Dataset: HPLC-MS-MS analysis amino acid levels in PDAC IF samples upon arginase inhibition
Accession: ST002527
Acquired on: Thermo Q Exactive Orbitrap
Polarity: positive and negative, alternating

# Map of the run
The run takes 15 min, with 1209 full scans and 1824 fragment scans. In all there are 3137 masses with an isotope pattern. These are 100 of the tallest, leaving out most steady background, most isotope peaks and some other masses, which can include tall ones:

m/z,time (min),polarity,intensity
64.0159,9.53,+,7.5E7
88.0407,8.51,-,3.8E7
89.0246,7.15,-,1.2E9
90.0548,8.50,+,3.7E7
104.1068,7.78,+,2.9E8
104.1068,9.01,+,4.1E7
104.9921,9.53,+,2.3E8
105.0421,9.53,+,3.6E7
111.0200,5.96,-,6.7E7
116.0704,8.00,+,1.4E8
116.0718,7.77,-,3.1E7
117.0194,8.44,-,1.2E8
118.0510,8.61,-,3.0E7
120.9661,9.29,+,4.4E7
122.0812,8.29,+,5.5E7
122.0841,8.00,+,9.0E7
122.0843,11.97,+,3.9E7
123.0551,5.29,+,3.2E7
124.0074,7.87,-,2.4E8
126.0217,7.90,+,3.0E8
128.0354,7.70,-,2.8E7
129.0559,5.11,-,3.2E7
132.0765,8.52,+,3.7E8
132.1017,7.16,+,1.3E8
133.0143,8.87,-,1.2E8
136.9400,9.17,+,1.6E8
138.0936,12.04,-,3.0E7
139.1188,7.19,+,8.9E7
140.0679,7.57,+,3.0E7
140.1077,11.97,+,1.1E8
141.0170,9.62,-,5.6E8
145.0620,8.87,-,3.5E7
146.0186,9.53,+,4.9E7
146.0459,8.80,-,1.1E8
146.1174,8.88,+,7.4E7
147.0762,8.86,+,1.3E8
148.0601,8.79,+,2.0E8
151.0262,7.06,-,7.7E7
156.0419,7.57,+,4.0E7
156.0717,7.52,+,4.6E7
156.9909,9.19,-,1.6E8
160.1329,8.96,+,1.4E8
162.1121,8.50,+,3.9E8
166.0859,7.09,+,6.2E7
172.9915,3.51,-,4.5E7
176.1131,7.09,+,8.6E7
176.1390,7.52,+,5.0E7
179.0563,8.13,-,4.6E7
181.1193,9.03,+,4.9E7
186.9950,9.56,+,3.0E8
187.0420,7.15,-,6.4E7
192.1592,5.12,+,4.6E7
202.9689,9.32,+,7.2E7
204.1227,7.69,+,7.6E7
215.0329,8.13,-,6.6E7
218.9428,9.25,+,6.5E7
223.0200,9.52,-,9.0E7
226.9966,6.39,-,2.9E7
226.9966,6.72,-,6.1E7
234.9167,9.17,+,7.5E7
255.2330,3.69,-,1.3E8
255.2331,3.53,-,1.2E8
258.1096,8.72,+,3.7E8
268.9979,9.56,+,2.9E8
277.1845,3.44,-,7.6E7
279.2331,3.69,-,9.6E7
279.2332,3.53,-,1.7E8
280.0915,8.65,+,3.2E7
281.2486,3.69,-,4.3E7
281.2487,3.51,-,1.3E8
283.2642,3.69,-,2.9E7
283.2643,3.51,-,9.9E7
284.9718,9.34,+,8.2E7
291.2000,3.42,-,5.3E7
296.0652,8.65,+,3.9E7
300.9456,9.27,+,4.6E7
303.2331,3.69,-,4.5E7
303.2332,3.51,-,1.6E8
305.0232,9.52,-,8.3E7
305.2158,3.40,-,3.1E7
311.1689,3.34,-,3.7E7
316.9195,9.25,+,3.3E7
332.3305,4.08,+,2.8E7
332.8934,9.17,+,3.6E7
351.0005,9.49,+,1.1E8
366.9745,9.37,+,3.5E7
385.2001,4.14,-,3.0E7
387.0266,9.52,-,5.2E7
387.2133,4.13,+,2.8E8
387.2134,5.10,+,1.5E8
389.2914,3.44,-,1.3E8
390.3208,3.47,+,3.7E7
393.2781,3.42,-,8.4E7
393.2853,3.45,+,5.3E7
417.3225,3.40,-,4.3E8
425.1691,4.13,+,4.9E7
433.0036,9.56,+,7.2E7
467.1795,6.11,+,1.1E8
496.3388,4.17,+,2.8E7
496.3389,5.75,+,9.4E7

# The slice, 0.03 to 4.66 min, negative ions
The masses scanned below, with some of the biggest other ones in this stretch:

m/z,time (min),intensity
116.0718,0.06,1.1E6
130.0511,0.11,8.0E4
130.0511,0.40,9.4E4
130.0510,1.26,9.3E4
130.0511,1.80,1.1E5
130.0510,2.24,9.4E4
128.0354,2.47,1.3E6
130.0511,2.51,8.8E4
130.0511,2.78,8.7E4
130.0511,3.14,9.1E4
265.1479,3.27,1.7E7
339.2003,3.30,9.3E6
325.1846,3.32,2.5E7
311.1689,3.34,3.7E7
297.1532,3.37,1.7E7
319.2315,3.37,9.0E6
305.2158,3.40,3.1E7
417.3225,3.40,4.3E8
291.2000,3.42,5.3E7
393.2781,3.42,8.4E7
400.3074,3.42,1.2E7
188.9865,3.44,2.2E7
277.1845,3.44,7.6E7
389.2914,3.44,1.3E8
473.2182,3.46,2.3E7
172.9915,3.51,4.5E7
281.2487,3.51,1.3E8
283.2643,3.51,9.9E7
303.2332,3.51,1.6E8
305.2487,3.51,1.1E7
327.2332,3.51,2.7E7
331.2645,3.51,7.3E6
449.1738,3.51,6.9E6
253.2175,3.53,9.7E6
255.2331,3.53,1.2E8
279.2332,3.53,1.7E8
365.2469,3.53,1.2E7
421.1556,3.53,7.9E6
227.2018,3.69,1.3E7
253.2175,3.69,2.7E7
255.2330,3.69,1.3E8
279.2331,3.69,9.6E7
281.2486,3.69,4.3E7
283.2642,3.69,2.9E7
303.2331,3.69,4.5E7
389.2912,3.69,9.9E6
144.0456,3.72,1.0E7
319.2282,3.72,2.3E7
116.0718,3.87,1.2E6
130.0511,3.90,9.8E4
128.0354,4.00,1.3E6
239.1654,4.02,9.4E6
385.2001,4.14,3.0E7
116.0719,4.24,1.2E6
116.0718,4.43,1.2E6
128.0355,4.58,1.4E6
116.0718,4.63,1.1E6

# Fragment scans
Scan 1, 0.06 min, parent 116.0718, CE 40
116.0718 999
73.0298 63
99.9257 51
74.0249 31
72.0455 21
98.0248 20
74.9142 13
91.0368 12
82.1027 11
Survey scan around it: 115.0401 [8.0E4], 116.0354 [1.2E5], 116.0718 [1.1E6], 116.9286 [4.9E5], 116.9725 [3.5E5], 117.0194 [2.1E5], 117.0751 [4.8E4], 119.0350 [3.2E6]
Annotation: Ion formula C5H10NO2-; adduct and structure open. Likely class: Carboxylic acids and derivatives.
Assigned peaks:
m/z 72.0455 C3H6NO- (C2H4O lost)
m/z 73.0298 C3H5O2- (C2H5N lost)
m/z 74.0249 C2H4NO2- (C3H6 lost)
m/z 116.0718 C5H10NO2- precursor

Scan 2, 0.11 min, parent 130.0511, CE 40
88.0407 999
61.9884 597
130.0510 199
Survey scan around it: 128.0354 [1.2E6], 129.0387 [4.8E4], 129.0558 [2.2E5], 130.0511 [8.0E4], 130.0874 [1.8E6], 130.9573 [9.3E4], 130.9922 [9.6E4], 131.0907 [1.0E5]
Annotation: Ion formula C5H8NO3-; adduct and structure open. Likely class: Carboxylic acids and derivatives.
Assigned peaks:
m/z 88.0407 C3H6NO2- (C2H2O lost)
m/z 130.0510 C5H8NO3- precursor

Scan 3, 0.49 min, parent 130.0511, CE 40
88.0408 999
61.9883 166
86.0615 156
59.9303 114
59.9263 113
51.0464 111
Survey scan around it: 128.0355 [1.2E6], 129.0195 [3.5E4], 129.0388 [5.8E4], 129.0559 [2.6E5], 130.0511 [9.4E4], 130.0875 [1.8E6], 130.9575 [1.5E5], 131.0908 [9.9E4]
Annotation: Ion formula C5H8NO3-; adduct and structure open. Likely class: Carboxylic acids and derivatives.
Assigned peaks:
m/z 86.0615 C4H8NO- (CO2 lost)
m/z 88.0408 C3H6NO2- (C2H2O lost)

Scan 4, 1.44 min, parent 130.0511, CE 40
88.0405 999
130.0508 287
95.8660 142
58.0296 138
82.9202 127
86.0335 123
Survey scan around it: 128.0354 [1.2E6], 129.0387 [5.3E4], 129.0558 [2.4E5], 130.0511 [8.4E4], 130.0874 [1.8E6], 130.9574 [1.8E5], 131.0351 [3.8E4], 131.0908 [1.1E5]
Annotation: Ion formula C5H8NO3-; adduct and structure open. Likely class: Carboxylic acids and derivatives.
Assigned peaks:
m/z 58.0296 C2H4NO- (C3H4O2 lost)
m/z 88.0405 C3H6NO2- (C2H2O lost)
m/z 130.0508 C5H8NO3- precursor

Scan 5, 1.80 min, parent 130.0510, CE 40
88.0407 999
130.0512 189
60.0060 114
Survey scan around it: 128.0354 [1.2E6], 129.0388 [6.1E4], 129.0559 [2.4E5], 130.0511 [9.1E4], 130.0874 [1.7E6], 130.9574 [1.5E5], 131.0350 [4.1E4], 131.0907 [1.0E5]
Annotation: Ion formula C5H8NO3-; adduct and structure open.
Assigned peaks:
m/z 88.0407 C3H6NO2- (C2H2O lost)
m/z 130.0512 C5H8NO3- precursor

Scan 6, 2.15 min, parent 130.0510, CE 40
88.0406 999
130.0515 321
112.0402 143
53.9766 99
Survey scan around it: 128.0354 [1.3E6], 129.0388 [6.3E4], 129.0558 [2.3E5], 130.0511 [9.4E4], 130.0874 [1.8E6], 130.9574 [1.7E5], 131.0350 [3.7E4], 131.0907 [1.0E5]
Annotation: Ion formula C5H8NO3-; adduct and structure open. Likely class: Carboxylic acids and derivatives.
Assigned peaks:
m/z 88.0406 C3H6NO2- (C2H2O lost)
m/z 112.0402 C5H6NO2- (H2O lost)
m/z 130.0515 C5H8NO3- precursor

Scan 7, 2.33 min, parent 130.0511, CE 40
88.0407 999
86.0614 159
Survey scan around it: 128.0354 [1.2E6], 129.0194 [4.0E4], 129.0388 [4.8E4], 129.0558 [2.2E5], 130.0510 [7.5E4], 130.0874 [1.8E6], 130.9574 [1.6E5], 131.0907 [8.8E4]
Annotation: Ion formula C5H8NO3-; adduct and structure open.
Assigned peaks:
m/z 86.0614 C4H8NO- (CO2 lost)
m/z 88.0407 C3H6NO2- (C2H2O lost)

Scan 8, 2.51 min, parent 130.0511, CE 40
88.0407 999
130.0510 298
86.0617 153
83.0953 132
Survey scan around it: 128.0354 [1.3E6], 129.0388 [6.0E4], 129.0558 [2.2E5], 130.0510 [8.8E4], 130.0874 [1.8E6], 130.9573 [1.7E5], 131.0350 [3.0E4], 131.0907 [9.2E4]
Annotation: Ion formula C5H8NO3-; adduct and structure open.
Assigned peaks:
m/z 86.0617 C4H8NO- (CO2 lost)
m/z 88.0407 C3H6NO2- (C2H2O lost)
m/z 130.0510 C5H8NO3- precursor

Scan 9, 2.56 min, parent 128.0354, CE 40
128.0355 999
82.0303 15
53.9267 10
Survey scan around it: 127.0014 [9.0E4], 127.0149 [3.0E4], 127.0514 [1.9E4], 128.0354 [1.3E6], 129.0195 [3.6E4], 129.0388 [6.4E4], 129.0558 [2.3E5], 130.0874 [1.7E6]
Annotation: Ion formula C5H6NO3-; adduct and structure open.
Assigned peaks:
m/z 82.0303 C4H4NO- (CH2O2 lost)
m/z 128.0355 C5H6NO3- precursor

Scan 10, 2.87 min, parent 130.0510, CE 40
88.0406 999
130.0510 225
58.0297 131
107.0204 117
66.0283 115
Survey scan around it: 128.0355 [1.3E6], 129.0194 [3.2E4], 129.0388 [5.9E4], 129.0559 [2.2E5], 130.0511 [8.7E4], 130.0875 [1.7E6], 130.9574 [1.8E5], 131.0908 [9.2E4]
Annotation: Ion formula C5H8NO3-; adduct and structure open.
Assigned peaks:
m/z 58.0297 C2H4NO- (C3H4O2 lost)
m/z 88.0406 C3H6NO2- (C2H2O lost)
m/z 130.0510 C5H8NO3- precursor

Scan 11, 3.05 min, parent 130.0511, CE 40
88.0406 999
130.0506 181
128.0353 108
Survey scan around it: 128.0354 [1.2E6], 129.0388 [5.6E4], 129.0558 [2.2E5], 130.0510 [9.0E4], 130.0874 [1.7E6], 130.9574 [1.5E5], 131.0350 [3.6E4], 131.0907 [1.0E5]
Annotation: Ion formula C5H8NO3-; adduct and structure open. Likely class: Carboxylic acids and derivatives.
Assigned peaks:
m/z 88.0406 C3H6NO2- (C2H2O lost)
m/z 130.0506 C5H8NO3- precursor

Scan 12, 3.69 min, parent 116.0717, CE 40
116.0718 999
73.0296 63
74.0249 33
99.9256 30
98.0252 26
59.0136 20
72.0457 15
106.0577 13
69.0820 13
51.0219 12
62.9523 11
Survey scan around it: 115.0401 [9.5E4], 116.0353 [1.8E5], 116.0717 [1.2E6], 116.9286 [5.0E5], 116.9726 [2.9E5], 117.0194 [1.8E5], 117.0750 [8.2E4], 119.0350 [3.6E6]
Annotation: Ion formula C5H10NO2-; adduct and structure open. Likely class: Carboxylic acids and derivatives.
Assigned peaks:
m/z 59.0136 C2H3O2- (C3H7N lost)
m/z 72.0457 C3H6NO- (C2H4O lost)
m/z 73.0296 C3H5O2- (C2H5N lost)
m/z 74.0249 C2H4NO2- (C3H6 lost)
m/z 116.0718 C5H10NO2- precursor

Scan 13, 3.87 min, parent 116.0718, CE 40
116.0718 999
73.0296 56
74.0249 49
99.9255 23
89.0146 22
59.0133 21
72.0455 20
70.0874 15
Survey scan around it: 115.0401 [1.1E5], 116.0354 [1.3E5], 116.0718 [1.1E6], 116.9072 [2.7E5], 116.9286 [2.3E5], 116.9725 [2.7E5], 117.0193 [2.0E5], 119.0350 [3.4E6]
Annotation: Ion formula C5H10NO2-; adduct and structure open.
Assigned peaks:
m/z 59.0133 C2H3O2- (C3H7N lost)
m/z 72.0455 C3H6NO- (C2H4O lost)
m/z 73.0296 C3H5O2- (C2H5N lost)
m/z 74.0249 C2H4NO2- (C3H6 lost)
m/z 116.0718 C5H10NO2- precursor

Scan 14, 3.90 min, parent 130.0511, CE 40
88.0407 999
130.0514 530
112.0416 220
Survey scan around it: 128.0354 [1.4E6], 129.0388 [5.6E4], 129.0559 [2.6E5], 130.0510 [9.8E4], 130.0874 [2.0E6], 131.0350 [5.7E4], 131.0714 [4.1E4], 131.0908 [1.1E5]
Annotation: Ion formula C5H8NO3-; adduct and structure open.
Assigned peaks:
m/z 88.0407 C3H6NO2- (C2H2O lost)
m/z 130.0514 C5H8NO3- precursor

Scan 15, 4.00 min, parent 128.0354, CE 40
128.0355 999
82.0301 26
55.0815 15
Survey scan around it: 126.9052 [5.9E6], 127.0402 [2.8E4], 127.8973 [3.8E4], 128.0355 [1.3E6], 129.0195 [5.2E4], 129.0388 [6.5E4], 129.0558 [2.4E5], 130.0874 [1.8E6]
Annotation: Ion formula C5H6NO3-; adduct and structure open.
Assigned peaks:
m/z 82.0301 C4H4NO- (CH2O2 lost)
m/z 128.0355 C5H6NO3- precursor

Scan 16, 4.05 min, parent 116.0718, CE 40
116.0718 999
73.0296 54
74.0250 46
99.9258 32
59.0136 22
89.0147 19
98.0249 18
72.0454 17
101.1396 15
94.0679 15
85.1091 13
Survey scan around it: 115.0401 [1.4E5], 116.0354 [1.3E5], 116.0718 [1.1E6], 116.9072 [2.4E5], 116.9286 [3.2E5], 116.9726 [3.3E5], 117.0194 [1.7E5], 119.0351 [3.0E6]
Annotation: Ion formula C5H10NO2-; adduct and structure open. Likely class: Carboxylic acids and derivatives.
Assigned peaks:
m/z 59.0136 C2H3O2- (C3H7N lost)
m/z 72.0454 C3H6NO- (C2H4O lost)
m/z 73.0296 C3H5O2- (C2H5N lost)
m/z 74.0250 C2H4NO2- (C3H6 lost)
m/z 116.0718 C5H10NO2- precursor

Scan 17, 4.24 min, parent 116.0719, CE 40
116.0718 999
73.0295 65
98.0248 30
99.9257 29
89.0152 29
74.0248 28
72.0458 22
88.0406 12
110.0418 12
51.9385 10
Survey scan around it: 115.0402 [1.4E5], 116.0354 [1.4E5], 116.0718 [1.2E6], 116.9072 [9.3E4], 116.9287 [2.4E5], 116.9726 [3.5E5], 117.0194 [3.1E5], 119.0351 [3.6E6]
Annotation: Ion formula C5H10NO2-; adduct and structure open. Likely class: Carboxylic acids and derivatives.
Assigned peaks:
m/z 72.0458 C3H6NO- (C2H4O lost)
m/z 73.0295 C3H5O2- (C2H5N lost)
m/z 74.0248 C2H4NO2- (C3H6 lost)
m/z 88.0406 C3H6NO2- (C2H4 lost)
m/z 116.0718 C5H10NO2- precursor

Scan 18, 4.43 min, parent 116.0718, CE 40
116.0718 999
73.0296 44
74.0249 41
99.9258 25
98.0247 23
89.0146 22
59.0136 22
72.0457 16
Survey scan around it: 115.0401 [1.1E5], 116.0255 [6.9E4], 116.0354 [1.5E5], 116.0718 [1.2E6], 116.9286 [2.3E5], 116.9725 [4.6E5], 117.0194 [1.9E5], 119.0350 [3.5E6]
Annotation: Ion formula C5H10NO2-; adduct and structure open. Likely class: Carboxylic acids and derivatives.
Assigned peaks:
m/z 59.0136 C2H3O2- (C3H7N lost)
m/z 72.0457 C3H6NO- (C2H4O lost)
m/z 73.0296 C3H5O2- (C2H5N lost)
m/z 74.0249 C2H4NO2- (C3H6 lost)
m/z 116.0718 C5H10NO2- precursor

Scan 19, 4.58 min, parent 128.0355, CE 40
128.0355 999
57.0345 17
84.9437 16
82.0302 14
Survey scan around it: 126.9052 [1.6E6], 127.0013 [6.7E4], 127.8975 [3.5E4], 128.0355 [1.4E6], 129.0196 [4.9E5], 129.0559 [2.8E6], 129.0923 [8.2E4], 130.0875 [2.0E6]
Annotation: Ion formula C5H6NO3-; adduct and structure open.
Assigned peaks:
m/z 57.0345 C3H5O- (C2HNO2 lost)
m/z 82.0302 C4H4NO- (CH2O2 lost)
m/z 128.0355 C5H6NO3- precursor

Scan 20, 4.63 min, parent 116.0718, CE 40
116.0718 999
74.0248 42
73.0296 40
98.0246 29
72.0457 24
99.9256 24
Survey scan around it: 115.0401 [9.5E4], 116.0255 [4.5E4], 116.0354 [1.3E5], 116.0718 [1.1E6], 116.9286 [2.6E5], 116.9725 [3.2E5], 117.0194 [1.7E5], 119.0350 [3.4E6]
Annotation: Ion formula C5H10NO2-; adduct and structure open. Likely class: Carboxylic acids and derivatives.
Assigned peaks:
m/z 72.0457 C3H6NO- (C2H4O lost)
m/z 73.0296 C3H5O2- (C2H5N lost)
m/z 74.0248 C2H4NO2- (C3H6 lost)
m/z 116.0718 C5H10NO2- precursor

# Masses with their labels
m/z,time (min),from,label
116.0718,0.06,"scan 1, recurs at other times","C5H10NO2- (perhaps background, or a peak's tail)"
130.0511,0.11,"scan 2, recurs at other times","C5H8NO3- (perhaps background, or a peak's tail)"
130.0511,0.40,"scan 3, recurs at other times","C5H8NO3- (perhaps background, or a peak's tail)"
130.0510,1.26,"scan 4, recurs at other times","C5H8NO3- (perhaps background, or a peak's tail)"
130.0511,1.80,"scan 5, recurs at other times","C5H8NO3- (perhaps background, or a peak's tail)"
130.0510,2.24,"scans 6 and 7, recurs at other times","C5H8NO3- (perhaps background, or a peak's tail)"
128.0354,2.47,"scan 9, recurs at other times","C5H6NO3- (perhaps background, or a peak's tail)"
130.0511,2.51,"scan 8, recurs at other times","C5H8NO3- (perhaps background, or a peak's tail)"
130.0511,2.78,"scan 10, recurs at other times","C5H8NO3- (perhaps background, or a peak's tail)"
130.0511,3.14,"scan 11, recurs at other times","C5H8NO3- (perhaps background, or a peak's tail)"
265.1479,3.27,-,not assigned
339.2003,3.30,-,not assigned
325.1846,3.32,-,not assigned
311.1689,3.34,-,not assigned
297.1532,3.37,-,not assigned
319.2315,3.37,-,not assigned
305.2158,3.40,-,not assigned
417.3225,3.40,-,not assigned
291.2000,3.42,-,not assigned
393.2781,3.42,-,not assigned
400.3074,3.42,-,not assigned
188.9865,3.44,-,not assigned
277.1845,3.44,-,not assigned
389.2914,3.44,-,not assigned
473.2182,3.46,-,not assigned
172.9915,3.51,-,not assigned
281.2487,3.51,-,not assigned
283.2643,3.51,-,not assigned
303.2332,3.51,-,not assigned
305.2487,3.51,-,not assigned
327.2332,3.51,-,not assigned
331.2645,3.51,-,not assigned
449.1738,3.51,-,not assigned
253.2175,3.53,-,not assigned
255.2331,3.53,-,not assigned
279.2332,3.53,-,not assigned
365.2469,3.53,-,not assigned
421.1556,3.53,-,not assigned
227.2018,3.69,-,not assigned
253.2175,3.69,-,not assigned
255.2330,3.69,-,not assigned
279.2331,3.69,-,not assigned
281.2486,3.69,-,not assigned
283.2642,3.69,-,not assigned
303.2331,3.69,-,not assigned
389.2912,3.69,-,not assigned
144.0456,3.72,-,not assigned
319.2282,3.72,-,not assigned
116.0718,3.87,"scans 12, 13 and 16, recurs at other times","C5H10NO2- (perhaps background, or a peak's tail)"
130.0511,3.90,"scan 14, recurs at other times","C5H8NO3- (perhaps background, or a peak's tail)"
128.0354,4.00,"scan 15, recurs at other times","C5H6NO3- (perhaps background, or a peak's tail)"
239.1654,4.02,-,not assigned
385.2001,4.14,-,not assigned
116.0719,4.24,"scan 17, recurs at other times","C5H10NO2- (perhaps background, or a peak's tail)"
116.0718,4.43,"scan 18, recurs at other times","C5H10NO2- (perhaps background, or a peak's tail)"
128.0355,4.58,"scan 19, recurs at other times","C5H6NO3- (perhaps background, or a peak's tail)"
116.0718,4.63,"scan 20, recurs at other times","C5H10NO2- (perhaps background, or a peak's tail)"